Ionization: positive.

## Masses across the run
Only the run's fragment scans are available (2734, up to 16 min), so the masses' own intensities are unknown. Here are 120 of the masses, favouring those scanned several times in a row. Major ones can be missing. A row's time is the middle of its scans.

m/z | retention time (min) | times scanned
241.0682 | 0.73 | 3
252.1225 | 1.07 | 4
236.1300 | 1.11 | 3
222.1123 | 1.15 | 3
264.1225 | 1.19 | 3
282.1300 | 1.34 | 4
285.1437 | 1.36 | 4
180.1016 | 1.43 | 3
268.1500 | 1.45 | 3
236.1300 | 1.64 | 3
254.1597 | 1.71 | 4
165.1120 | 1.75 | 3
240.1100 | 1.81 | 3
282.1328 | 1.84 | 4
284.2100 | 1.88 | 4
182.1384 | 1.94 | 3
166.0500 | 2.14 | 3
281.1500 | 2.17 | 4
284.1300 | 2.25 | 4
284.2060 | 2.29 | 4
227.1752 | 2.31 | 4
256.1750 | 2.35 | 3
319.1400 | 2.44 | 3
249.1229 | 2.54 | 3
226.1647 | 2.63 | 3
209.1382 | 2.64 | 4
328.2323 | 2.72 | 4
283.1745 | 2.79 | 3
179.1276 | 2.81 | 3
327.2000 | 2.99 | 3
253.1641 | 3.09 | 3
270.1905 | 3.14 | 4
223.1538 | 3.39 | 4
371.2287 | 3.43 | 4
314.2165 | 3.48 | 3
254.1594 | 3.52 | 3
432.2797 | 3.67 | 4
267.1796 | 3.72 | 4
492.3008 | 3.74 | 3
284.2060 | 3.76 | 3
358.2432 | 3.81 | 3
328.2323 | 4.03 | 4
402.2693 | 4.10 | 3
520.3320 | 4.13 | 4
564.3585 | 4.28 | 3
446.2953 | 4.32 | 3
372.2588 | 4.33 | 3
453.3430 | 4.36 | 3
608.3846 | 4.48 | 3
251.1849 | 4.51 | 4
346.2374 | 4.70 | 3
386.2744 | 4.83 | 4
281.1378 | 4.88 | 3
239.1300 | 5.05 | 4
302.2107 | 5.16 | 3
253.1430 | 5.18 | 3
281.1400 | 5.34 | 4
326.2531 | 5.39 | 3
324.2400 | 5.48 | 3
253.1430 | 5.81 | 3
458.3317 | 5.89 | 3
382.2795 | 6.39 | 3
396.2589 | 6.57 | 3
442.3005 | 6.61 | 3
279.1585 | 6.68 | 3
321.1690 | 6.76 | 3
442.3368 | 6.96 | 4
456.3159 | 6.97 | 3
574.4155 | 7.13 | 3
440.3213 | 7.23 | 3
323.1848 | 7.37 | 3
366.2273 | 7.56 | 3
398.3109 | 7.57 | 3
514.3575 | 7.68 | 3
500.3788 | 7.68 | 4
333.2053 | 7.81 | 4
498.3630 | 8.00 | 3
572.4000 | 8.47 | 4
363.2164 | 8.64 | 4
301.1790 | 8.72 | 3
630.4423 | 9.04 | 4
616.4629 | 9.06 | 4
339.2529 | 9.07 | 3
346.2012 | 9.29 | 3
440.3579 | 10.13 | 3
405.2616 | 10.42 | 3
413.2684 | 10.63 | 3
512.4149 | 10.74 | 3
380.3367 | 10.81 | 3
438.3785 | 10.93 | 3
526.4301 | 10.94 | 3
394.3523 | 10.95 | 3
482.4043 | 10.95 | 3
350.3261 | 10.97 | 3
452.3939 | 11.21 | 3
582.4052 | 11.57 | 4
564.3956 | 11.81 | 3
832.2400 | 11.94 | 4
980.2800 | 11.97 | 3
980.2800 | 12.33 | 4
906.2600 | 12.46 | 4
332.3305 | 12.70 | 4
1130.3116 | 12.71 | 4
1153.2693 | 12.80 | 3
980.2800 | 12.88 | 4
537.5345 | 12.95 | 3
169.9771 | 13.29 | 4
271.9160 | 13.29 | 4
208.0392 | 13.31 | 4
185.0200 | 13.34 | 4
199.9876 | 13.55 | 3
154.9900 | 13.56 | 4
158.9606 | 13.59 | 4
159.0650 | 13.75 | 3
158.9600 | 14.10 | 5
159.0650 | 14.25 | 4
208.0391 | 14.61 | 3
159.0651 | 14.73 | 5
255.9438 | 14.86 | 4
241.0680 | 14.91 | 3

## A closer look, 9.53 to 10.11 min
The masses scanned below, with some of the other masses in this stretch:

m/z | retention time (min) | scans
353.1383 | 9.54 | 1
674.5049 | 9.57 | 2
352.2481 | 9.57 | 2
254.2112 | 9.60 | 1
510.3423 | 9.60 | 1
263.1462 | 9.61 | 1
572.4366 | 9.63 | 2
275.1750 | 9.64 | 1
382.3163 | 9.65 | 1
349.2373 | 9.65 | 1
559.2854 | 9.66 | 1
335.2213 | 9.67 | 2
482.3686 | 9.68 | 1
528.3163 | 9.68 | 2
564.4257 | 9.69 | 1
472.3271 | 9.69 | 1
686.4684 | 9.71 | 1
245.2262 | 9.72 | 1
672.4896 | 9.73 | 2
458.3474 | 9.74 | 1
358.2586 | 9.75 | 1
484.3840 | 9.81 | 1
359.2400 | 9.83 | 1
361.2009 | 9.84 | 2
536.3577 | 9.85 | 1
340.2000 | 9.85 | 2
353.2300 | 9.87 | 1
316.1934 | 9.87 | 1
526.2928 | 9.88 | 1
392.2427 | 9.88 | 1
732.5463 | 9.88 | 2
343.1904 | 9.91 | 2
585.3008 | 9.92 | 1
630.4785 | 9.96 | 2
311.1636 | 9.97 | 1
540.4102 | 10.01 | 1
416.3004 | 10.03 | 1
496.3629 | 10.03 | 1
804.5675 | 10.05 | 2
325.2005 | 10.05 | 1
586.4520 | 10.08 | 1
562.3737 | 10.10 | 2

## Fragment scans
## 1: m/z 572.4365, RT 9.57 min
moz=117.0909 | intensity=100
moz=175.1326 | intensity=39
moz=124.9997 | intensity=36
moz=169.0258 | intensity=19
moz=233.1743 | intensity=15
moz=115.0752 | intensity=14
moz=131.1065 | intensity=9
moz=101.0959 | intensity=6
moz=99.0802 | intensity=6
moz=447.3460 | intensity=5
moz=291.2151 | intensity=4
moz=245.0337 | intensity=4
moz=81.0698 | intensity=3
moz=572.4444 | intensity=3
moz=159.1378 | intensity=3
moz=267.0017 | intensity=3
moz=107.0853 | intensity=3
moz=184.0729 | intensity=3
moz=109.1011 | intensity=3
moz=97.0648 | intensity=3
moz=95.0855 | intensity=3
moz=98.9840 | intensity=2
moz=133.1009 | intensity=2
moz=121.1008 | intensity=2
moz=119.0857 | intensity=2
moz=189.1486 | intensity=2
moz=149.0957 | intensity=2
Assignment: C28H62NO10+; most likely C28H58O10 as [M+NH4]+. No structure assigned. Confidence 0.92.
Chance of each structure for C28H58O10 [M+NH4]+: COCC(C)OCC(C)OCC(C)OCC(C)OCC(C)OCC(C)OCC(C)OCC(C)OCC(C)O (41%); COC(C)COC(C)COC(C)COC(C)COC(C)COC(C)COC(C)COC(C)COC(C)CO (28%); not listed (31%)
Annotated peaks: 99.0802 C6H11O+; 101.0959 C6H13O+; 115.0752 C6H11O2+; 117.0909 C6H13O2+; 131.1065 C7H15O2+; 175.1326 C9H19O3+; 233.1743 C12H25O4+; 291.2151 C15H31O5+

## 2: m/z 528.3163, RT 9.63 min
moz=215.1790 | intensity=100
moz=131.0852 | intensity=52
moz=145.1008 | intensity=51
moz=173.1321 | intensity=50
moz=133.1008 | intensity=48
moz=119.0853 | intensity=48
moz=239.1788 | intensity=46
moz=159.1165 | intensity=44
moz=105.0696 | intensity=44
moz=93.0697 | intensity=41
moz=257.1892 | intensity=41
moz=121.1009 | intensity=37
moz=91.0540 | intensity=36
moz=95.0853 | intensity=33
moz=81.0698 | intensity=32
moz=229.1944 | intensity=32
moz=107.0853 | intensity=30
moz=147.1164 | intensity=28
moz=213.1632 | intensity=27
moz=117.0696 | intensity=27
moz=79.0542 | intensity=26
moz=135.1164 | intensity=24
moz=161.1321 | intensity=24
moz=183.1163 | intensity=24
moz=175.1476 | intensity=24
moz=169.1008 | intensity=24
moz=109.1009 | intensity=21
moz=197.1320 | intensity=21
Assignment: Best ion formula, uncertain: C27H46NO9+. Confidence 0.60.
Annotated peaks: 79.0542 C6H7+; 81.0698 C6H9+; 91.0540 C7H7+; 93.0697 C7H9+; 95.0853 C7H11+; 105.0696 C8H9+; 107.0853 C8H11+; 109.1009 C8H13+; 117.0696 C9H9+; 119.0853 C9H11+; 131.0852 C10H11+; 135.1164 C10H15+; 161.1321 C12H17+; 169.1008 C13H13+; 173.1321 C13H17+; 175.1476 C13H19+; 183.1163 C14H15+; 197.1320 C15H17+; 213.1632 C16H21+; 215.1790 C16H23+; 229.1944 C17H25+; 239.1788 C18H23+; 257.1892 C18H25O+

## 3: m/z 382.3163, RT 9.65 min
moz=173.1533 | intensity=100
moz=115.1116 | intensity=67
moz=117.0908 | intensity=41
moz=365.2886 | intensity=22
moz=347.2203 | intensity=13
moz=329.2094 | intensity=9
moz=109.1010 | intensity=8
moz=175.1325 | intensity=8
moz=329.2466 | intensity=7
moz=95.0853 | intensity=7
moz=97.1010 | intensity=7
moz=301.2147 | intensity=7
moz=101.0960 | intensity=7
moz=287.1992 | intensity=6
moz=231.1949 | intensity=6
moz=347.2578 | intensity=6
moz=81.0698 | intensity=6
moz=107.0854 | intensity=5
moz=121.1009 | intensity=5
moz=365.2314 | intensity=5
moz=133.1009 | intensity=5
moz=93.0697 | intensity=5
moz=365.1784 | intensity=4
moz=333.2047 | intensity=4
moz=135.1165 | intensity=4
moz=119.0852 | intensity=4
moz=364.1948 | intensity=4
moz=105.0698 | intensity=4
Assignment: C19H44NO6+; most likely C19H40O6 as [M+NH4]+. No structure assigned. Confidence 0.93.
Chance of each structure for C19H40O6 [M+NH4]+: 5,8,11,14-tetramethyl-4,7,10,13,16-pentaoxaicosan-2-ol, CCCCOCC(C)OCC(C)OCC(C)OCC(C)OCC(C)O (47%); CCCCOC(C)COC(C)COC(C)COC(C)COC(C)CO (11%); CC(C)COC(C)COC(C)COC(C)COC(C)COC(C)CO (9%); not listed (33%)
Annotated peaks: 81.0698 C6H9+; 93.0697 C7H9+; 95.0853 C7H11+; 97.1010 C7H13+; 101.0960 C6H13O+; 107.0854 C8H11+; 109.1010 C8H13+; 115.1116 C7H15O+; 117.0908 C6H13O2+; 135.1165 C10H15+; 173.1533 C10H21O2+; 175.1325 C9H19O3+; 365.2886 C19H41O6+ (NH3 lost)

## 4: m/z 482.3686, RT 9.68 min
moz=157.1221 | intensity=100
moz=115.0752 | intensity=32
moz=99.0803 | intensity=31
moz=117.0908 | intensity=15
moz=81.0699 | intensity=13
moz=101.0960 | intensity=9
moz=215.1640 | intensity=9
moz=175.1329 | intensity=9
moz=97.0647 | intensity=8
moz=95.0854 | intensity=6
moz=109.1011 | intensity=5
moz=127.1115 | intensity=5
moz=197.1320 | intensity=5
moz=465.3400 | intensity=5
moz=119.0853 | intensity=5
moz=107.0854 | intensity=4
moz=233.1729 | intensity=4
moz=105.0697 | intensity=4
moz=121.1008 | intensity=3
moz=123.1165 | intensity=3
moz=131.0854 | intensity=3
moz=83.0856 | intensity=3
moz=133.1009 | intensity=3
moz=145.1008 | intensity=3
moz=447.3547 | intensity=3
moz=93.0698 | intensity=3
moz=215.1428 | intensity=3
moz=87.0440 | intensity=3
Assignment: C24H52NO8+; most likely C24H48O8 as [M+NH4]+. No structure assigned. Confidence 0.94.
Annotated peaks: 81.0699 C6H9+; 95.0854 C7H11+; 97.0647 C6H9O+; 99.0803 C6H11O+; 101.0960 C6H13O+; 109.1011 C8H13+; 115.0752 C6H11O2+; 117.0908 C6H13O2+; 119.0853 C9H11+; 127.1115 C8H15O+; 157.1221 C9H17O2+; 175.1329 C9H19O3+; 197.1320 C15H17+; 215.1640 C12H23O3+; 465.3400 C24H49O8+ (NH3 lost)

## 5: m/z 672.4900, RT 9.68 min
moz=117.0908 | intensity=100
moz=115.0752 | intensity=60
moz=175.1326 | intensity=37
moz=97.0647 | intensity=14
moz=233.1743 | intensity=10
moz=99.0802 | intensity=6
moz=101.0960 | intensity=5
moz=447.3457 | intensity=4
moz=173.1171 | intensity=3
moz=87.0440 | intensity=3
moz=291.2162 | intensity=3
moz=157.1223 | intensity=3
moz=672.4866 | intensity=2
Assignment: C33H70NO12+; most likely C33H66O12 as [M+NH4]+. No structure assigned. Confidence 0.85.
Chance of each structure for C33H66O12 [M+NH4]+: CC(O)COC(C)COC(C)COC(C)COC(C)COC(C)COC(C)COC(C)COC(C)COC(C)COCC1CO1 (in silico) (13%); not listed (87%)
Annotated peaks: 97.0647 C6H9O+; 99.0802 C6H11O+; 101.0960 C6H13O+; 115.0752 C6H11O2+; 117.0908 C6H13O2+; 175.1326 C9H19O3+; 233.1743 C12H25O4+; 672.4866 C33H70NO12+ (precursor)

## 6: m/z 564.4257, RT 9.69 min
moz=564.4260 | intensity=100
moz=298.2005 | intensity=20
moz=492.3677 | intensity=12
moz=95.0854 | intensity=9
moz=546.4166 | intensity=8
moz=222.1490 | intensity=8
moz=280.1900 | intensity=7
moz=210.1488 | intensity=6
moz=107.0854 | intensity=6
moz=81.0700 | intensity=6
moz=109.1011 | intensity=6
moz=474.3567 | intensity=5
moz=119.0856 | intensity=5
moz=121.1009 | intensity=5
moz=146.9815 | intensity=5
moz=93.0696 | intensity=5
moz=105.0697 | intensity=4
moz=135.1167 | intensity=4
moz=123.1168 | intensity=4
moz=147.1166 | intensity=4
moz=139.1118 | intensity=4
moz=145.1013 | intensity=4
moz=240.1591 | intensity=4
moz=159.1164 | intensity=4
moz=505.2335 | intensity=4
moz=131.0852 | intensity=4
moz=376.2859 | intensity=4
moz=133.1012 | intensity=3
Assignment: The ion is C33H58NO6+. Confidence 0.98.
Annotated peaks: 81.0700 C6H9+; 93.0696 C7H9+; 95.0854 C7H11+; 105.0697 C8H9+; 107.0854 C8H11+; 109.1011 C8H13+; 119.0856 C9H11+; 123.1168 C9H15+; 131.0852 C10H11+; 135.1167 C10H15+; 139.1118 C9H15O+; 210.1488 C12H20NO2+; 222.1490 C13H20NO2+; 240.1591 C13H22NO3+; 280.1900 C16H26NO3+; 298.2005 C16H28NO4+; 474.3567 C29H48NO4+ (C4H10O2 lost); 492.3677 C29H50NO5+ (C4H8O lost); 546.4166 C33H56NO5+ (H2O lost); 564.4260 C33H58NO6+ (precursor)

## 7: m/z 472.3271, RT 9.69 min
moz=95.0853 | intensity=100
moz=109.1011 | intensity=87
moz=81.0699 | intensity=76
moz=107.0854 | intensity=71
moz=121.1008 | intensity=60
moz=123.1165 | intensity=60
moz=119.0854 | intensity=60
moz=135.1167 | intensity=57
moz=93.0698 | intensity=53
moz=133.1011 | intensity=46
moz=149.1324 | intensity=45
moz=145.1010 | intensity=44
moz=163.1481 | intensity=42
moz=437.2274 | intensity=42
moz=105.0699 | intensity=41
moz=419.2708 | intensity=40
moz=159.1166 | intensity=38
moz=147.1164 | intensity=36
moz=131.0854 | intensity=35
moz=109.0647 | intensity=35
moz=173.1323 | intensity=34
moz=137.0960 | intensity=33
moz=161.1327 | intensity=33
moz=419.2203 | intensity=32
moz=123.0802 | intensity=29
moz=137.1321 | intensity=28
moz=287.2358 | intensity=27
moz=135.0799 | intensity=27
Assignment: Best ion formula, uncertain: C25H46NO7+. This spectrum alone may not be enough to confirm it. Confidence 0.57.
Annotated peaks: 81.0699 C6H9+; 93.0698 C7H9+; 95.0853 C7H11+; 105.0699 C8H9+; 107.0854 C8H11+; 109.0647 C7H9O+; 109.1011 C8H13+; 119.0854 C9H11+; 123.0802 C8H11O+; 123.1165 C9H15+; 131.0854 C10H11+; 135.0799 C9H11O+; 135.1167 C10H15+; 137.0960 C9H13O+; 137.1321 C10H17+; 149.1324 C11H17+; 161.1327 C12H17+; 163.1481 C12H19+; 173.1323 C13H17+

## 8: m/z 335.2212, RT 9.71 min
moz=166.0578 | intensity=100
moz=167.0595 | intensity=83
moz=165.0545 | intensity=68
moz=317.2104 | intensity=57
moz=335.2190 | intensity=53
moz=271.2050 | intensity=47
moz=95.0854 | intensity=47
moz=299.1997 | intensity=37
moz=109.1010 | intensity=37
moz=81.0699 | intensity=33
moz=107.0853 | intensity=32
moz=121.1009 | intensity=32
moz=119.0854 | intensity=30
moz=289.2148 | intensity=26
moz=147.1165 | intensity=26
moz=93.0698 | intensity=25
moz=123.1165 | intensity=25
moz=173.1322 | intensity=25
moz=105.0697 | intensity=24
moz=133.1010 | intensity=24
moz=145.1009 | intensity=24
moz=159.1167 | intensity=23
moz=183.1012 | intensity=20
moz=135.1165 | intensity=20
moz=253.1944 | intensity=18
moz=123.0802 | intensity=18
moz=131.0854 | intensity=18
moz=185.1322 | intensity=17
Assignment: C20H31O4+; most likely C20H30O4 as [M+H]+. No structure assigned. Confidence 0.83.
Annotated peaks: 81.0699 C6H9+; 93.0698 C7H9+; 95.0854 C7H11+; 105.0697 C8H9+; 107.0853 C8H11+; 109.1010 C8H13+; 119.0854 C9H11+; 123.0802 C8H11O+; 123.1165 C9H15+; 131.0854 C10H11+; 135.1165 C10H15+; 165.0545 C9H9O3+; 173.1322 C13H17+; 183.1012 C10H15O3+; 185.1322 C14H17+; 253.1944 C19H25+; 271.2050 C19H27O+ (CH2O2 + H2O lost); 289.2148 C19H29O2+ (CH2O2 lost); 299.1997 C20H27O2+ (2 H2O lost); 317.2104 C20H29O3+ (H2O lost); 335.2190 C20H31O4+ (precursor)

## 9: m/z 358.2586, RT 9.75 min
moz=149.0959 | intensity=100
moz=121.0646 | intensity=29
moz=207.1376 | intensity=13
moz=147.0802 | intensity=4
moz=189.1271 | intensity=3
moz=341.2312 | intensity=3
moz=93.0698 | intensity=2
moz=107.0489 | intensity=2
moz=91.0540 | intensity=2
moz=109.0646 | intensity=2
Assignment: The ion is best explained as C19H36NO5+.
Annotated peaks: 121.0646 C8H9O+; 149.0959 C10H13O+

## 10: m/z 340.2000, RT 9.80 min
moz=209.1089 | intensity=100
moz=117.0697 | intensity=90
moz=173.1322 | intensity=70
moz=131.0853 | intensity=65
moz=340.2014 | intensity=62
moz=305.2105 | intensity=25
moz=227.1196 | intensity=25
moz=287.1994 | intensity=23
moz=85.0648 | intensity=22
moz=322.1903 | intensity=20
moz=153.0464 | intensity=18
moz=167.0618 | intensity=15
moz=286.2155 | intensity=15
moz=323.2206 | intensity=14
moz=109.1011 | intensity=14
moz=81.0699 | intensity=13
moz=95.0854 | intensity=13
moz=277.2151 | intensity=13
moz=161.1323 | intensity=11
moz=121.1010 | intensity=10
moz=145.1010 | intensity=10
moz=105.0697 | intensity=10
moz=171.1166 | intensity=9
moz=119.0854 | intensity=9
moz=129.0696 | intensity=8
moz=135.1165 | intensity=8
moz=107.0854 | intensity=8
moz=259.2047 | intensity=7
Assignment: Mass differences fit H2O to 322.1903. Fragments with one fitting formula: 173.1322 C13H17+, 171.1166 C13H15+, 161.1323 C12H17+, 135.1165 C10H15+, 131.0853 C10H11+, 129.0696 C10H9+, 119.0854 C9H11+, 117.0697 C9H9+, 109.1011 C8H13+, 107.0854 C8H11+, 105.0697 C8H9+, 95.0854 C7H11+, 85.0648 C5H9O+, 81.0699 C6H9+.

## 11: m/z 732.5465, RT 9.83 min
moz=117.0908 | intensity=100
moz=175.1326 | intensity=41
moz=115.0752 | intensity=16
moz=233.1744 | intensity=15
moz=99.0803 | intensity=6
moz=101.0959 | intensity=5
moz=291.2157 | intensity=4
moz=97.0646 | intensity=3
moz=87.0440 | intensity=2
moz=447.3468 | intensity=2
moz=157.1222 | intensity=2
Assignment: [M+NH4]+ of C36H74O13, probably PPG (12), CC(O)COC(C)COC(C)COC(C)COC(C)COC(C)COC(C)COC(C)COC(C)COC(C)COC(C)COC(C)CO. Confidence 0.89. Likely class: Organooxygen compounds.
Chance of each structure for C36H74O13 [M+NH4]+: PPG (12), CC(O)COC(C)COC(C)COC(C)COC(C)COC(C)COC(C)COC(C)COC(C)COC(C)COC(C)COC(C)CO (89%); not listed (11%)
Annotated peaks: 99.0803 C6H11O+; 101.0959 C6H13O+; 115.0752 C6H11O2+; 117.0908 C6H13O2+; 175.1326 C9H19O3+; 233.1744 C12H25O4+

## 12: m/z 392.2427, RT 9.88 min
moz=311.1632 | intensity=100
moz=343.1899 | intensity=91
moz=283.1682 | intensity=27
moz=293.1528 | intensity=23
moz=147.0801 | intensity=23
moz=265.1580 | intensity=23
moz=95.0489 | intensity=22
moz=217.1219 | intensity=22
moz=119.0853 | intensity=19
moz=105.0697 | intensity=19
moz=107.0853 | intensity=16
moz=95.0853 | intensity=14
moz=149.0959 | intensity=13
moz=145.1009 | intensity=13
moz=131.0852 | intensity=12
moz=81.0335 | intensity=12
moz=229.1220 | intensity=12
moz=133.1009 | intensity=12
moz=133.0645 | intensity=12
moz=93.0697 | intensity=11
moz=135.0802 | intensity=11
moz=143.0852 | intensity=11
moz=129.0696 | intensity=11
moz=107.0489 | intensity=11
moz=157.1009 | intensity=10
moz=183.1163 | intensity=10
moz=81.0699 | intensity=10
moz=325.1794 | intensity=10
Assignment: The ion is C22H34NO5+. Confidence 1.00.
Annotated peaks: 81.0335 C5H5O+; 81.0699 C6H9+; 93.0697 C7H9+; 95.0489 C6H7O+; 95.0853 C7H11+; 105.0697 C8H9+; 107.0489 C7H7O+; 107.0853 C8H11+; 119.0853 C9H11+; 129.0696 C10H9+; 131.0852 C10H11+; 133.0645 C9H9O+; 135.0802 C9H11O+; 143.0852 C11H11+; 147.0801 C10H11O+; 149.0959 C10H13O+; 157.1009 C12H13+; 183.1163 C14H15+; 217.1219 C14H17O2+; 229.1220 C15H17O2+; 265.1580 C19H21O+; 283.1682 C19H23O2+; 293.1528 C20H21O2+; 311.1632 C20H23O3+; 325.1794 C21H25O3+; 343.1899 C21H27O4+

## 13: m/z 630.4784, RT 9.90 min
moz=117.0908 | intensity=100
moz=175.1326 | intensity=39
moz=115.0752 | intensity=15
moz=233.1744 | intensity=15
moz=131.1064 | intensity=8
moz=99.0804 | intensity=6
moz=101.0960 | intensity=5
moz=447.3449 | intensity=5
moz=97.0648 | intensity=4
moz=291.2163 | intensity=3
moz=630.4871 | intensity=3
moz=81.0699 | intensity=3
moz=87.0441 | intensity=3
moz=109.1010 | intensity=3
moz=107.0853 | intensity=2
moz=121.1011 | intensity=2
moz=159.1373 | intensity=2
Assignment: C31H68NO11+; most likely C31H64O11 as [M+NH4]+. No structure assigned. Confidence 0.94.
Chance of each structure for C31H64O11 [M+NH4]+: COC(C)COC(C)COC(C)COC(C)COC(C)COC(C)COC(C)COC(C)COC(C)COC(C)CO (34%); COCC(C)OCC(C)OCC(C)OCC(C)OCC(C)OCC(C)OCC(C)OCC(C)OCC(C)OCC(C)O (in silico) (7%); not listed (59%)
Annotated peaks: 99.0804 C6H11O+; 101.0960 C6H13O+; 115.0752 C6H11O2+; 117.0908 C6H13O2+; 131.1064 C7H15O2+; 175.1326 C9H19O3+; 233.1744 C12H25O4+

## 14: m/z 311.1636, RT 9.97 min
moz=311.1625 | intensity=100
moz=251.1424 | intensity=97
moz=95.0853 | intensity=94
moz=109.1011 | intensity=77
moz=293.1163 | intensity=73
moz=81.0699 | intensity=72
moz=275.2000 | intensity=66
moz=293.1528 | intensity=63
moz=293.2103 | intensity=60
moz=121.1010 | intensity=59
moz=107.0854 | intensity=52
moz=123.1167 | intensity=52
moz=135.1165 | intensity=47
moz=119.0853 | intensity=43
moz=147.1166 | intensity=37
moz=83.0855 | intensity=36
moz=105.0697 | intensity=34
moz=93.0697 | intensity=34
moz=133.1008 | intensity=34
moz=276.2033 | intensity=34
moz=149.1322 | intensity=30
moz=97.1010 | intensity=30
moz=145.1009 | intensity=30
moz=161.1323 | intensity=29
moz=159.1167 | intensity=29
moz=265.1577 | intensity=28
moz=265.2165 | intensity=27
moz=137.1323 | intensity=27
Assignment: The ion is C20H23O3+. Confidence 0.97.
Annotated peaks: 81.0699 C6H9+; 83.0855 C6H11+; 93.0697 C7H9+; 95.0853 C7H11+; 97.1010 C7H13+; 105.0697 C8H9+; 107.0854 C8H11+; 109.1011 C8H13+; 119.0853 C9H11+; 123.1167 C9H15+; 135.1165 C10H15+; 137.1323 C10H17+; 149.1322 C11H17+; 161.1323 C12H17+; 251.1424 C18H19O+ (C2H4O2 lost); 265.1577 C19H21O+ (CH2O2 lost); 293.1528 C20H21O2+ (H2O lost); 311.1625 C20H23O3+ (precursor)

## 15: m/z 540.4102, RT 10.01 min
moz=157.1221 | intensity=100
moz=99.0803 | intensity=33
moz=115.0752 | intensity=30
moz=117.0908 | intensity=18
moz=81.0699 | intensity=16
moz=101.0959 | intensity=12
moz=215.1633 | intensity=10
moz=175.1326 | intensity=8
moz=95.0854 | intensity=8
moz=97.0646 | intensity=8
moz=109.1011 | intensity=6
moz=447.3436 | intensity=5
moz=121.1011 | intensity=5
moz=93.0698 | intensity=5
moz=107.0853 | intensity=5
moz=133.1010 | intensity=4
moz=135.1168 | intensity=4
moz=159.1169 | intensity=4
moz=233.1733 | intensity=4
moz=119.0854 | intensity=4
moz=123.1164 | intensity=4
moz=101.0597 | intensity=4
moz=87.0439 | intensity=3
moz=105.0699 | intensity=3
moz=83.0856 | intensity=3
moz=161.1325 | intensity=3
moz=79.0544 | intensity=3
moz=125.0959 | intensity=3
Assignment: C27H58NO9+; most likely C27H54O9 as [M+NH4]+. No structure assigned. Confidence 0.94.
Chance of each structure for C27H54O9 [M+NH4]+: C=CCOCC(C)OCC(C)OCC(C)OCC(C)OCC(C)OCC(C)OCC(C)OCC(C)O (in silico) (20%); not listed (80%)
Annotated peaks: 81.0699 C6H9+; 93.0698 C7H9+; 95.0854 C7H11+; 97.0646 C6H9O+; 99.0803 C6H11O+; 101.0959 C6H13O+; 107.0853 C8H11+; 109.1011 C8H13+; 115.0752 C6H11O2+; 117.0908 C6H13O2+; 135.1168 C10H15+; 157.1221 C9H17O2+; 175.1326 C9H19O3+; 215.1633 C12H23O3+; 233.1733 C12H25O4+

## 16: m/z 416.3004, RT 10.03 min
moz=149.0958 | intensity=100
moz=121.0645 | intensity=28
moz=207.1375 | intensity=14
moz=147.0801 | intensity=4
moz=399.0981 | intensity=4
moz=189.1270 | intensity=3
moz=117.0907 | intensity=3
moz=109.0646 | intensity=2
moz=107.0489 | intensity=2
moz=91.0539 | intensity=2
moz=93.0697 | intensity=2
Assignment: Best ion formula, uncertain: C22H42NO6+. Confidence 0.67.
Annotated peaks: 121.0645 C8H9O+; 147.0801 C10H11O+; 149.0958 C10H13O+; 207.1375 C13H19O2+

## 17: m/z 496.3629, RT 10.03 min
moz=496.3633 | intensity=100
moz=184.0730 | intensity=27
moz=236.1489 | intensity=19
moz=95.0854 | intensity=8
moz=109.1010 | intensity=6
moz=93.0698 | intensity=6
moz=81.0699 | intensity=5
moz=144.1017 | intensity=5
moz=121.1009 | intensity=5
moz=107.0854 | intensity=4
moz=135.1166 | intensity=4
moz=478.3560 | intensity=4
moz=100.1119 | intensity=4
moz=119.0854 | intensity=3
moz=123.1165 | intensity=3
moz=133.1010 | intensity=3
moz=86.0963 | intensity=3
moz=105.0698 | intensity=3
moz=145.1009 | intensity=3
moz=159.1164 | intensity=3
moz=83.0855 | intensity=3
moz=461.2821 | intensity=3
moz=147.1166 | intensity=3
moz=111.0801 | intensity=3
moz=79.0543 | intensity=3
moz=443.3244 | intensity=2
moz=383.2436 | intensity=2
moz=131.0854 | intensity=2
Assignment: [M+H]+ of LDGTS 18:3, C28H49NO6 (rule-based lipid annotation).
Annotated peaks: 79.0543 C6H7+; 81.0699 C6H9+; 83.0855 C6H11+; 93.0698 C7H9+; 95.0854 C7H11+; 100.1119 C6H14N+; 105.0698 C8H9+; 107.0854 C8H11+; 109.1010 C8H13+; 111.0801 C7H11O+; 119.0854 C9H11+; 123.1165 C9H15+; 131.0854 C10H11+; 135.1166 C10H15+; 144.1017 C7H14NO2+; 236.1489 C10H22NO5+; 383.2436 C21H35O6+; 496.3633 C28H50NO6+ (precursor)

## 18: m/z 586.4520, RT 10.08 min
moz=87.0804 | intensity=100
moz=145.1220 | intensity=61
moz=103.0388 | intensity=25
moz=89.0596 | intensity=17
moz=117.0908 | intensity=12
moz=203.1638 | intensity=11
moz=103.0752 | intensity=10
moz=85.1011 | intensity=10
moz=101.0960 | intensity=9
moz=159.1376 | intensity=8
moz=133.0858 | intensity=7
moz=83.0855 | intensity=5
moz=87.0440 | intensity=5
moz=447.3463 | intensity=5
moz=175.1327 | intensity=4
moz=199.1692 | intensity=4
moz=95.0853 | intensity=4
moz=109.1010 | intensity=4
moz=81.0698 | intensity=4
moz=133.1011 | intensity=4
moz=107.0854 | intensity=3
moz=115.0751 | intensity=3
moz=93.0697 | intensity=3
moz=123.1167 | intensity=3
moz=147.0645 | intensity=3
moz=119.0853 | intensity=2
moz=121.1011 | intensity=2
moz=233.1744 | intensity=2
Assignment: C29H64NO10+; most likely C29H60O10 as [M+NH4]+. No structure assigned. Confidence 0.94.
Annotated peaks: 81.0698 C6H9+; 83.0855 C6H11+; 85.1011 C6H13+; 87.0440 C4H7O2+; 87.0804 C5H11O+; 89.0596 C4H9O2+; 95.0853 C7H11+; 101.0960 C6H13O+; 103.0388 C4H7O3+; 103.0752 C5H11O2+; 109.1010 C8H13+; 117.0908 C6H13O2+; 145.1220 C8H17O2+; 159.1376 C9H19O2+; 175.1327 C9H19O3+; 199.1692 C12H23O2+; 203.1638 C11H23O3+

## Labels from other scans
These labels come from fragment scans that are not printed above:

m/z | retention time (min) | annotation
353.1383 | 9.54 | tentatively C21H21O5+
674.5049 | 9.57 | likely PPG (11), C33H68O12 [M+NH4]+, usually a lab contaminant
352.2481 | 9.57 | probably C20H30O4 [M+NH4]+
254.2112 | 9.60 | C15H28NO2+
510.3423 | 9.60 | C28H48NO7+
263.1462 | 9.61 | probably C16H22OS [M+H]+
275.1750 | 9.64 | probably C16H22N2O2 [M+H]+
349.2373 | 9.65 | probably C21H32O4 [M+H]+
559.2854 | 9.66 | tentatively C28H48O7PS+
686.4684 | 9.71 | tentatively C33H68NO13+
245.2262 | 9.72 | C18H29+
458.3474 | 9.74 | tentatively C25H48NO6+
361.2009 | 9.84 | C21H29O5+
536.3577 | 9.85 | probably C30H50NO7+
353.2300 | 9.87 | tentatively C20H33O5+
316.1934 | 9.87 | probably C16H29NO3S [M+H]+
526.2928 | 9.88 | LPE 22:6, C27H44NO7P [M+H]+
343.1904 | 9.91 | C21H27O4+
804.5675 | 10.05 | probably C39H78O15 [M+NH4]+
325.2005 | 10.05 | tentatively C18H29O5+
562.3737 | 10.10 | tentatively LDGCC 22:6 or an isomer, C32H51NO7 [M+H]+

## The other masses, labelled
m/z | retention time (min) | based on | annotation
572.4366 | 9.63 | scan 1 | probably C28H58O10 [M+NH4]+
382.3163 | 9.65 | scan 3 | probably C19H40O6 [M+NH4]+
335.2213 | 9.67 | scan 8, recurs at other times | probably C20H30O4 [M+H]+ (perhaps background, or a peak's tail)
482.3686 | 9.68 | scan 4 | probably C24H48O8 [M+NH4]+
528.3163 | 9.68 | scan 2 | tentatively C27H46NO9+
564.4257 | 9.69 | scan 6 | C33H58NO6+
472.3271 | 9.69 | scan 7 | tentatively C25H46NO7+
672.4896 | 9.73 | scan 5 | probably C33H66O12 [M+NH4]+
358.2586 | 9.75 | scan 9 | C19H36NO5+
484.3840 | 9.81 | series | likely a PEG-type polymer or detergent, in a series with steps of C2H4O
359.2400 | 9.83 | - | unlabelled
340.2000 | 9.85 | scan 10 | unlabelled
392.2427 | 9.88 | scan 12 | C22H34NO5+
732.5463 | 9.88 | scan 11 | likely PPG (12), C36H74O13 [M+NH4]+, usually a lab contaminant
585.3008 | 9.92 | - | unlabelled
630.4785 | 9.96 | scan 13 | probably C31H64O11 [M+NH4]+, in a PEG-type series, so probably a contaminant
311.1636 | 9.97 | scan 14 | C20H23O3+
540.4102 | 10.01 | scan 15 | probably C27H54O9 [M+NH4]+
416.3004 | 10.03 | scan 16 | tentatively C22H42NO6+
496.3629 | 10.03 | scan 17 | LDGTS 18:3, C28H49NO6 [M+H]+
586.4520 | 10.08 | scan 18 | probably C29H60O10 [M+NH4]+, in a PEG-type series, so probably a contaminant